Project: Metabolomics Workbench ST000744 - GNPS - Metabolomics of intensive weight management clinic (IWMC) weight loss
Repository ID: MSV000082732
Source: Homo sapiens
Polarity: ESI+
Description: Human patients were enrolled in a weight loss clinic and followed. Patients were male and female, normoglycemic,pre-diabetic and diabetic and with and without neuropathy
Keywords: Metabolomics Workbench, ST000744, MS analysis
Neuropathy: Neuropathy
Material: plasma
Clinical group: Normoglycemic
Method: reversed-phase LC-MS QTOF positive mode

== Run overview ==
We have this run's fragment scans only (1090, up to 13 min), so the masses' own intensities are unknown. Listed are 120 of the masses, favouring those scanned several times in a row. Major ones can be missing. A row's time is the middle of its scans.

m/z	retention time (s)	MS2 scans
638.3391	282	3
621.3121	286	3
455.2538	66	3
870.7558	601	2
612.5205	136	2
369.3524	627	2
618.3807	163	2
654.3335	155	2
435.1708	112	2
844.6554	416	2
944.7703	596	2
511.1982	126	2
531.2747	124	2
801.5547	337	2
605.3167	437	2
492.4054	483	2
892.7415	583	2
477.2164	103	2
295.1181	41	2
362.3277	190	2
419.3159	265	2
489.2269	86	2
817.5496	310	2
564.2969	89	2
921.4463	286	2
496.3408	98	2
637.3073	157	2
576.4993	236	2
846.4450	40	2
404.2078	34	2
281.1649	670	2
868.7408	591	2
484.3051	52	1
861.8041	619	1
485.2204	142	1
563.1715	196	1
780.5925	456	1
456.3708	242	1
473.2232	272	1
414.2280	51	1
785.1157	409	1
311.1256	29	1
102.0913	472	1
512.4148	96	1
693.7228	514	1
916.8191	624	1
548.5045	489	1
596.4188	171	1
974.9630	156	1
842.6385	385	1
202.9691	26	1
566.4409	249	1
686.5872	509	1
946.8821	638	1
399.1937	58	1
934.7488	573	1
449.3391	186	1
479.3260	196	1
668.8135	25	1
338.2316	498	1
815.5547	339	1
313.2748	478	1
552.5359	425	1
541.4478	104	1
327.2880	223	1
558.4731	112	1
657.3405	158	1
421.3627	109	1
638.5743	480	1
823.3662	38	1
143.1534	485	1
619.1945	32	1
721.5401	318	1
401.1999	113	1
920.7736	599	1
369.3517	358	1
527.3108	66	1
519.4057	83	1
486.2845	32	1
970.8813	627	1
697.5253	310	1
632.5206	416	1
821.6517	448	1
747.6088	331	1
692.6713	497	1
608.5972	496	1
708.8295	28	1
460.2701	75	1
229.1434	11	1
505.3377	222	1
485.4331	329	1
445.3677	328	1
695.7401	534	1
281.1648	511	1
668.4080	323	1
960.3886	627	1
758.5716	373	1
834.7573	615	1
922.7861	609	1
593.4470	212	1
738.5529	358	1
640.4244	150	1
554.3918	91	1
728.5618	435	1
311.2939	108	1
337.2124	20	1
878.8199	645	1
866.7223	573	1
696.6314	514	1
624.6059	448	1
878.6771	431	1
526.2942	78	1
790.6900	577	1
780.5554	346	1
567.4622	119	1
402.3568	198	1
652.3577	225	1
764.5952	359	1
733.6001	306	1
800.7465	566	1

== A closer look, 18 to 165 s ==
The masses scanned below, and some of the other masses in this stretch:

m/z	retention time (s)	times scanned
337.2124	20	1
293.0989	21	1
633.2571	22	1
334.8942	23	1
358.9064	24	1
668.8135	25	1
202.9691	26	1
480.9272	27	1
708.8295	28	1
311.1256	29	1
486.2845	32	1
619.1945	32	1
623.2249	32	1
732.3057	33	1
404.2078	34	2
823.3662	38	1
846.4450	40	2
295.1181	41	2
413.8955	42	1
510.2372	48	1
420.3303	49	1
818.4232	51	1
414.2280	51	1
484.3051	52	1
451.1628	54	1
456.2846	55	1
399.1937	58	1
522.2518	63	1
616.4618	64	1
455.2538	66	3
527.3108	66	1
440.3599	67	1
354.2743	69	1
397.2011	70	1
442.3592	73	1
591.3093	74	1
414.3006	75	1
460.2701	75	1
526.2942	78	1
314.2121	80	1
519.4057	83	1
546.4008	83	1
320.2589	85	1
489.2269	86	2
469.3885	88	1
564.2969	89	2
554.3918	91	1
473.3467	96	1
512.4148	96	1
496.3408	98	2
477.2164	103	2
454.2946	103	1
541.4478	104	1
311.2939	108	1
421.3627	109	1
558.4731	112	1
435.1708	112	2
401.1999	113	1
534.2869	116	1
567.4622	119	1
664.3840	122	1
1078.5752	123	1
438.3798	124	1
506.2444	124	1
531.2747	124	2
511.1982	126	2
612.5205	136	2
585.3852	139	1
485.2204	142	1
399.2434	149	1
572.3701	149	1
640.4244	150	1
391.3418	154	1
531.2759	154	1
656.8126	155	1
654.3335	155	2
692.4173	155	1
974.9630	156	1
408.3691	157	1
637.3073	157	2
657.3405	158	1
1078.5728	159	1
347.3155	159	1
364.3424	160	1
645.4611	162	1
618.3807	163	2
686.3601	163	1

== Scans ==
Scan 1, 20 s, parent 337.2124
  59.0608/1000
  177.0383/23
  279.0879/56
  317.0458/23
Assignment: Small ions: 59.0608 C2H7N2+. Formula candidates: C18H29N2O4+, score 0.16.

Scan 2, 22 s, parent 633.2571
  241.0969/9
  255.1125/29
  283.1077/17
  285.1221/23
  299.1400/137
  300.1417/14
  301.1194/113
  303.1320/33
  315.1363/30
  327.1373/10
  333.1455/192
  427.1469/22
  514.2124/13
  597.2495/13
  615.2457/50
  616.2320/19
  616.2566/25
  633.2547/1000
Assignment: Neutral losses: H2O to 615.2457. Peaks explained: 333.1455 C17H21N2O5+, 299.1400 C17H19N2O3+. Likely formula C33H36N4O9 ([M+H]+, ion C33H37N4O9+). Likely class: Tetrapyrroles and derivatives.

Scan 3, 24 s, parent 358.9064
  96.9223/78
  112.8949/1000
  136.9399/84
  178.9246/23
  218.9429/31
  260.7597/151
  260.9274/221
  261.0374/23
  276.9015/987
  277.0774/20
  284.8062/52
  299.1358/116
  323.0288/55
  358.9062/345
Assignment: Reads as inorganic or metal-containing ion.

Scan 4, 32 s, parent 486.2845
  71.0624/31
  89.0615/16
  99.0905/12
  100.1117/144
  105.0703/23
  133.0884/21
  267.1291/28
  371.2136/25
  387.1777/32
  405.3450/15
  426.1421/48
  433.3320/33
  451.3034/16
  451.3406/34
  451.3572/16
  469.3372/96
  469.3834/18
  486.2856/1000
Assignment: Small ions: 105.0703 C8H9+, 100.1117 C6H14N+, 99.0905 C5H11N2+.

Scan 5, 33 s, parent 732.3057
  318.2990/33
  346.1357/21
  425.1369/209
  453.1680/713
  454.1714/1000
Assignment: Formula candidates: C40H46NO12+, score 0.09.

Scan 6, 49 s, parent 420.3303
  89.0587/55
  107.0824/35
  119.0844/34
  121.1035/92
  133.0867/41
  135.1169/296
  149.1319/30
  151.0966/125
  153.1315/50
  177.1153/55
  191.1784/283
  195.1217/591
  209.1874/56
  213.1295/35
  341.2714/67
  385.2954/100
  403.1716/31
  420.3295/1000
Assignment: Fragments: 195.1217 C8H19O5+, 191.1784 C14H23+, 135.1169 C10H15+. Likely formula C22H42O6 ([M+NH4]+, ion C22H46NO6+).

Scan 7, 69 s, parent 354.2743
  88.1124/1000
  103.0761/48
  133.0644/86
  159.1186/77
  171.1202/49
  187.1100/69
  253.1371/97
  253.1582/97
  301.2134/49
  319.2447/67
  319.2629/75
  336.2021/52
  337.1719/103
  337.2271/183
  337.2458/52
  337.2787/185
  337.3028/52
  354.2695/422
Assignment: Formula candidates: C19H36N3O3+, score 0.52. If right, neutral C19H35N3O3, [M+H]+. Assuming C19H36N3O3+: peaks explained: 337.2458 C19H33N2O3+, 133.0644 C9H9O+, 103.0761 C5H11O2+, 88.1124 C5H14N+.

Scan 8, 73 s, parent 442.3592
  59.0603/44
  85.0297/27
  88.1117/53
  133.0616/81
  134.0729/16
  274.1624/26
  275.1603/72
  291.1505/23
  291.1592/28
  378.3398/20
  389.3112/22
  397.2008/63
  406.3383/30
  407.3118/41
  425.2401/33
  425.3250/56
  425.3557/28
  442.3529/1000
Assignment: Neutral losses: 2 H2O to 406.3383, CH2O2 + H2O to 378.3398. Small ions: 88.1117 C5H14N+, 59.0603 C2H7N2+.

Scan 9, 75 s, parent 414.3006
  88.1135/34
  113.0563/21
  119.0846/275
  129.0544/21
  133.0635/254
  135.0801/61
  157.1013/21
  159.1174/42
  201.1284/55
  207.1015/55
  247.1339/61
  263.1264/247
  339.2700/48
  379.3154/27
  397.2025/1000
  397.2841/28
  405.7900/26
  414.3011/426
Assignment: Fragments: 247.1339 C15H19O3+, 135.0801 C9H11O+, 133.0635 C9H9O+, 119.0846 C9H11+. Best ion formula, uncertain: C26H40NO3+. Much of the strong signal is not assigned to this ion.

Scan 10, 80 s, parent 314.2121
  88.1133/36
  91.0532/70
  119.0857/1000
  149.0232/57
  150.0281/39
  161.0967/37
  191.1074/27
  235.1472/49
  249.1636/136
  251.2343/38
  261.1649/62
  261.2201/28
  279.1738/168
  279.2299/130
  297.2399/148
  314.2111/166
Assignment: Neutral losses: H2O + NH3 to 279.1738. Assigned ions: 279.1738 C20H23O+, 261.1649 C20H21+, 249.1636 C19H21+, 235.1472 C18H19+, 119.0857 C9H11+, 91.0532 C7H7+. Likely formula C20H24O2 ([M+NH4]+, ion C20H28NO2+).

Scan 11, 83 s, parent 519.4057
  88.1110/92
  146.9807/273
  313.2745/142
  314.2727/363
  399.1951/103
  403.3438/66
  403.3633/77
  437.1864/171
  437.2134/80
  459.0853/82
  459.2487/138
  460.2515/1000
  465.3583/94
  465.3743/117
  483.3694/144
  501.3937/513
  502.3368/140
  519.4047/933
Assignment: Neutral losses: H2O to 501.3937, 3 H2O to 465.3743. Best ion formula, uncertain: C32H55O5+. This ion alone may not settle the call.

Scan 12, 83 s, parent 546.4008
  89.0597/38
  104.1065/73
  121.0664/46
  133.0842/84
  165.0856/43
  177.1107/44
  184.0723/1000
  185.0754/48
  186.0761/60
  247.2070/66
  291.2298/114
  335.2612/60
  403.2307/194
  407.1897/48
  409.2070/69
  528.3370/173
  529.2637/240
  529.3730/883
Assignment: Neutral losses: NH3 to 529.3730. Small ions: 104.1065 C5H14NO+.

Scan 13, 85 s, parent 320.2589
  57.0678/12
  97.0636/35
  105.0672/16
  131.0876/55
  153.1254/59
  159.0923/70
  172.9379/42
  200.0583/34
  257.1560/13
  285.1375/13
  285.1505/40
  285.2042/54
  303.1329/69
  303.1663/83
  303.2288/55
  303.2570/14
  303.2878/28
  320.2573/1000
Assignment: Composition C20H34NO2+; not identified further.

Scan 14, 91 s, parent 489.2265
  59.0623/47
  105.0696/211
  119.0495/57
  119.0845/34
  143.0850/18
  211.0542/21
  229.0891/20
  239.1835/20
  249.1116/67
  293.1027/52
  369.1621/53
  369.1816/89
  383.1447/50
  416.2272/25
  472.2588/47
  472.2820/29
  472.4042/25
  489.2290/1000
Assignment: Small ions: 143.0850 C11H11+, 119.0845 C9H11+, 105.0696 C8H9+.

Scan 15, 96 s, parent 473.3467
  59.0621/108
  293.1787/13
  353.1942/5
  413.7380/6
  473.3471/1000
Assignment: Best ion formula, uncertain: C24H50NaO7+. This ion alone may not settle the call.

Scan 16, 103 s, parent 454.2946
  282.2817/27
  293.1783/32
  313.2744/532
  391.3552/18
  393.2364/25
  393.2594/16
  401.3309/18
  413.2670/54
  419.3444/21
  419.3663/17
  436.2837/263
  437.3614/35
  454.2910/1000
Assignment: Neutral losses: H2O to 436.2837, C2H8NO4P to 313.2744. Fragment formulas: 436.2837 C21H43NO6P+, 413.2670 C19H42O7P+, 313.2744 C19H37O3+. Tentatively the lipid LPE 16:0 (C21H44NO7P, [M+H]+).

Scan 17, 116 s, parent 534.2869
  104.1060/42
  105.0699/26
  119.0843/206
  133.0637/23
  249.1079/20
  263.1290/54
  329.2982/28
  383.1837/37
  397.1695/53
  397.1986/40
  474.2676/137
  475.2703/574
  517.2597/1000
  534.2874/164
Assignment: Neutral losses: NH3 to 517.2597. Formula candidates: C27H45NNaO6S+, score 0.19.

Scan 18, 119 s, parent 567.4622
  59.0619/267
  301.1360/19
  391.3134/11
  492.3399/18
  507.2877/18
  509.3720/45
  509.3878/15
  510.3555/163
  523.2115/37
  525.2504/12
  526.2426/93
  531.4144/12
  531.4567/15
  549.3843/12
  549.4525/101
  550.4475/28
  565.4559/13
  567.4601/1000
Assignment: Best ion formula, uncertain: C29H63N2O8+. This ion alone may not settle the call.

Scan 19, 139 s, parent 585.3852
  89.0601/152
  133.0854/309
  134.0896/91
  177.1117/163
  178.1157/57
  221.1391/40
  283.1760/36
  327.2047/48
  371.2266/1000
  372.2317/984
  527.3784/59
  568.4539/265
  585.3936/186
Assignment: Fragments: 371.2266 C16H35O9+, 133.0854 C6H13O3+. Best ion formula, uncertain: C28H57O12+.

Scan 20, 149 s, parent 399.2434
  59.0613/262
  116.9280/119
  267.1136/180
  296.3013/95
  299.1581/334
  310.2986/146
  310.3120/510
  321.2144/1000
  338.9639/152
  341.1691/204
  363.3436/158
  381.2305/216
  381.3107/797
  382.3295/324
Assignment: Neutral losses: H2O to 381.2305. Small ions: 59.0613 C2H7N2+.

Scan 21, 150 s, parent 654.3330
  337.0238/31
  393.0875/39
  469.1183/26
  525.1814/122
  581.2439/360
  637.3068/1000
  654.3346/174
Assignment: Neutral losses: NH3 to 637.3068. Assigned product ions: 637.3068 C33H51O8P2+, 581.2439 C29H43O8P2+, 525.1814 C25H35O8P2+. Tentatively CC(C)(C)c1ccc(OP2(=O)OCC3(CO2)COP(=O)(Oc2ccc(C(C)(C)C)cc2C(C)(C)C)OC3)c(C(C)(C)C)c1 (C33H50O8P2, [M+NH4]+).
Possible structures for C33H50O8P2 [M+NH4]+ (probability): CC(C)(C)c1ccc(OP2(=O)OCC3(CO2)COP(=O)(Oc2ccc(C(C)(C)C)cc2C(C)(C)C)OC3)c(C(C)(C)C)c1 (0.63); something else (0.37)

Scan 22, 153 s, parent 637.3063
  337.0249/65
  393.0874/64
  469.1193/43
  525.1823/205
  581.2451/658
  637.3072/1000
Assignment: Appears at about the same time as scan 21, and the two masses fit one molecule, C33H50O8P2, as [M+NH4]+ there and [M+H]+ here. That would make the ion C33H51O8P2+.

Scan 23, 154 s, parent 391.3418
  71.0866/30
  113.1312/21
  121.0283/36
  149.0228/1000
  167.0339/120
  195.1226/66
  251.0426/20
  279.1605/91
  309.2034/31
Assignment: Composition C22H47O5+; not identified further. This ion alone may not settle the call.

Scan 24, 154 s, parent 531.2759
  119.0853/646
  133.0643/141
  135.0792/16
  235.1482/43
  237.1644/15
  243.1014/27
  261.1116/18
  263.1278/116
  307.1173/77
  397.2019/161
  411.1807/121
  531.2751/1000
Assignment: Small ions: 119.0853 C9H11+. Formula candidates: C33H39O6+, score 0.31.

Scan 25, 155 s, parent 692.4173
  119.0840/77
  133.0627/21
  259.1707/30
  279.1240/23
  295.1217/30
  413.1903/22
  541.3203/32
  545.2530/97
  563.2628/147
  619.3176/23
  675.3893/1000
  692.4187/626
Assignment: Neutral losses: NH3 to 675.3893.

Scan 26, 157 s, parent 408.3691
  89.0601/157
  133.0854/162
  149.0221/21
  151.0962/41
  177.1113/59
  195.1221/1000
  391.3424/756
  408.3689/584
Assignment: Neutral losses: NH3 to 391.3424. Fragments: 391.3424 C22H47O5+, 195.1221 C8H19O5+, 151.0962 C6H15O4+. [M+NH4]+ of C22H46O5; a weak lead is 2-[2-[2-(2-tetradecoxyethoxy)ethoxy]ethoxy]ethanol, CCCCCCCCCCCCCCOCCOCCOCCOCCO or something close to it. Likely class: Organooxygen compounds.

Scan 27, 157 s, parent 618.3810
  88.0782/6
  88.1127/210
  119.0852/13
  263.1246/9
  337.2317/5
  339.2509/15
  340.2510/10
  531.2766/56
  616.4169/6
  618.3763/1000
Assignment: Small ions: 119.0852 C9H11+, 88.1127 C5H14N+.

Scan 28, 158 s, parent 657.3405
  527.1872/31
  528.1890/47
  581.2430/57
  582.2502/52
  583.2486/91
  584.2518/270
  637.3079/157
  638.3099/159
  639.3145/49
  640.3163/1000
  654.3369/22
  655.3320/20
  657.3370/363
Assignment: Formula candidates: C41H45N4O4+, score 0.10.

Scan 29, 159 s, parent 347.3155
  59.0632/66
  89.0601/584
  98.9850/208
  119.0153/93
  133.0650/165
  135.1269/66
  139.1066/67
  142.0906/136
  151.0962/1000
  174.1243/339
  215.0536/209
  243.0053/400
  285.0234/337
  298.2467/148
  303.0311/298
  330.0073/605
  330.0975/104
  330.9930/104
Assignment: Composition C20H43O4+; not identified further. A better scan would help confirm this.

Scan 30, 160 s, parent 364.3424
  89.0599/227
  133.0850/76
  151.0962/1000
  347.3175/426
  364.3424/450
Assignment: [M+NH4]+ of C20H42O4; probably 2-[2-(2-tetradecoxyethoxy)ethoxy]ethanol, CCCCCCCCCCCCCCOCCOCCOCCO or a near isomer.

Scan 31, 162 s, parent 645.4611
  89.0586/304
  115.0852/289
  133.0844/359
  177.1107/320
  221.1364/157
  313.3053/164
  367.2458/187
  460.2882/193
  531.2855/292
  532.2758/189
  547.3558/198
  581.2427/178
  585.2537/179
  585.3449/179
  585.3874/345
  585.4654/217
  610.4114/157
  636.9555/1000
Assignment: Small ions: 89.0586 C4H9O2+.

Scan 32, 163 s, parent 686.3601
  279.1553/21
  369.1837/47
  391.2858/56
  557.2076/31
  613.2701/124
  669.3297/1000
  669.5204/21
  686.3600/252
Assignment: Neutral losses: NH3 to 669.3297. Formula candidates: C43H48N3O5+, score 0.35.

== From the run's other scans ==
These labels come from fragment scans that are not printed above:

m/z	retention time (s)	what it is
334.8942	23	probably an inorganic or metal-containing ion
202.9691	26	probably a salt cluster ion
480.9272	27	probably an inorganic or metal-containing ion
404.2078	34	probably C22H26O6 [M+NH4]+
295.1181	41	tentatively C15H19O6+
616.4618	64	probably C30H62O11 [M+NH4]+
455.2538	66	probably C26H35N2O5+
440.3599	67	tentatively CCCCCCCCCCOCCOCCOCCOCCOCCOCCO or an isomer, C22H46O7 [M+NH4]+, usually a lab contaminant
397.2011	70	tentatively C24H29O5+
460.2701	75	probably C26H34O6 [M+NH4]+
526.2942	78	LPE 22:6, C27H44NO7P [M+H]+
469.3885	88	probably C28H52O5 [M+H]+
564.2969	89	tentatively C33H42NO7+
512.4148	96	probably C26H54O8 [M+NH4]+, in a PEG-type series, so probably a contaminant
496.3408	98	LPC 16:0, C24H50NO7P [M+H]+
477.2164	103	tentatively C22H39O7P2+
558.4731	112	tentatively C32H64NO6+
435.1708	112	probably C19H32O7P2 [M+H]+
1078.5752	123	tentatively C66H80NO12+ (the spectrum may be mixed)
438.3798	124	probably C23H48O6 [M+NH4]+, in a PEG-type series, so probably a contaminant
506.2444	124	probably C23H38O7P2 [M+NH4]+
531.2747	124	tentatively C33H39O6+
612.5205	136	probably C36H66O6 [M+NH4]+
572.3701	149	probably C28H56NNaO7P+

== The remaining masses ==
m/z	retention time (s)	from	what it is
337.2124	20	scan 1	not assigned
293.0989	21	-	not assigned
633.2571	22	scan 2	probably C33H36N4O9 [M+H]+
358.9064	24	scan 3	probably an inorganic or metal-containing ion
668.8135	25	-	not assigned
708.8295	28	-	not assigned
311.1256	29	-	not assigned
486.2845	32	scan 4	not assigned
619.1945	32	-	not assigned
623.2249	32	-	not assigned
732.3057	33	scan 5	not assigned
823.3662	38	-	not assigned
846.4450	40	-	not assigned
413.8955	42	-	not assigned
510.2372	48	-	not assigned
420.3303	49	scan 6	probably C22H42O6 [M+NH4]+
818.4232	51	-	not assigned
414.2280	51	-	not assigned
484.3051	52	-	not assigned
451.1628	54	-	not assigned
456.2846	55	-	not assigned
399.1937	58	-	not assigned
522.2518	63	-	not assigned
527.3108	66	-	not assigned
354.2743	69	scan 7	not assigned
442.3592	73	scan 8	not assigned
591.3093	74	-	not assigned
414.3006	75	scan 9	tentatively C26H40NO3+ (the spectrum may be mixed)
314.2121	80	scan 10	probably C20H24O2 [M+NH4]+
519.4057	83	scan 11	tentatively C32H55O5+
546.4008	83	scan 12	not assigned
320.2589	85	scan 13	probably C20H34NO2+
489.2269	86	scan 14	not assigned
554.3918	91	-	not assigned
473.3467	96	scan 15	tentatively C24H50NaO7+
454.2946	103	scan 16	tentatively LPE 16:0, C21H44NO7P [M+H]+
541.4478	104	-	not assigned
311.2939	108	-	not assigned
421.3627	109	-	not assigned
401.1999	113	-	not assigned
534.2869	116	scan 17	not assigned
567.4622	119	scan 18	tentatively C29H63N2O8+
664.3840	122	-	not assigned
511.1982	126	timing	probably [M+Na]+ of the molecule that gives 506.2444 (C23H38O7P2)
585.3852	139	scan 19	tentatively C28H57O12+
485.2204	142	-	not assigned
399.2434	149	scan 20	not assigned
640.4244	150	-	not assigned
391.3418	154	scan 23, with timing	probably [M+H]+ of the molecule that gives 408.3691 (C22H46O5), usually a lab contaminant
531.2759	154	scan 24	not assigned
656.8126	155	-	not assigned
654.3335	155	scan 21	tentatively CC(C)(C)c1ccc(OP2(=O)OCC3(CO2)COP(=O)(Oc2ccc(C(C)(C)C)cc2C(C)(C)C)OC3)c(C(C)(C)C)c1, C33H50O8P2 [M+NH4]+, usually a lab contaminant
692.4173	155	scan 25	not assigned
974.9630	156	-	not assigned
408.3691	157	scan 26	tentatively 2-[2-[2-(2-tetradecoxyethoxy)ethoxy]ethoxy]ethanol or an isomer, C22H46O5 [M+NH4]+, usually a lab contaminant
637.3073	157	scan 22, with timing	probably [M+H]+ of the molecule that gives 654.3335 (C33H50O8P2), usually a lab contaminant
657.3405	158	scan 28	not assigned
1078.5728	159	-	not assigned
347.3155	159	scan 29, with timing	probably [M+H]+ of the molecule that gives 364.3424 (likely 2-[2-(2-tetradecoxyethoxy)ethoxy]ethanol or an isomer), usually a lab contaminant
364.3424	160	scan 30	likely 2-[2-(2-tetradecoxyethoxy)ethoxy]ethanol or an isomer, C20H42O4 [M+NH4]+, usually a lab contaminant
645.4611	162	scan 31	not assigned
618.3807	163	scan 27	not assigned
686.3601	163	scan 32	not assigned

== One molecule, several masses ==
- At 124 s, 2 masses probably come from one molecule, C23H38O7P2: 506.2444 [M+NH4]+ and 511.1982 [M+Na]+.
- At 155 s, 2 masses probably come from one molecule, tentatively CC(C)(C)c1ccc(OP2(=O)OCC3(CO2)COP(=O)(Oc2ccc(C(C)(C)C)cc2C(C)(C)C)OC3)c(C(C)(C)C)c1 (C33H50O8P2), usually a lab contaminant: 654.3335 [M+NH4]+ and 637.3073 [M+H]+.
- At 157 s, 2 masses probably come from one molecule, tentatively 2-[2-[2-(2-tetradecoxyethoxy)ethoxy]ethoxy]ethanol or an isomer (C22H46O5), usually a lab contaminant: 408.3691 [M+NH4]+ and 391.3418 [M+H]+.
- At 160 s, 2 masses probably come from one molecule, likely 2-[2-(2-tetradecoxyethoxy)ethoxy]ethanol or an isomer (C20H42O4), usually a lab contaminant: 364.3424 [M+NH4]+ and 347.3155 [M+H]+.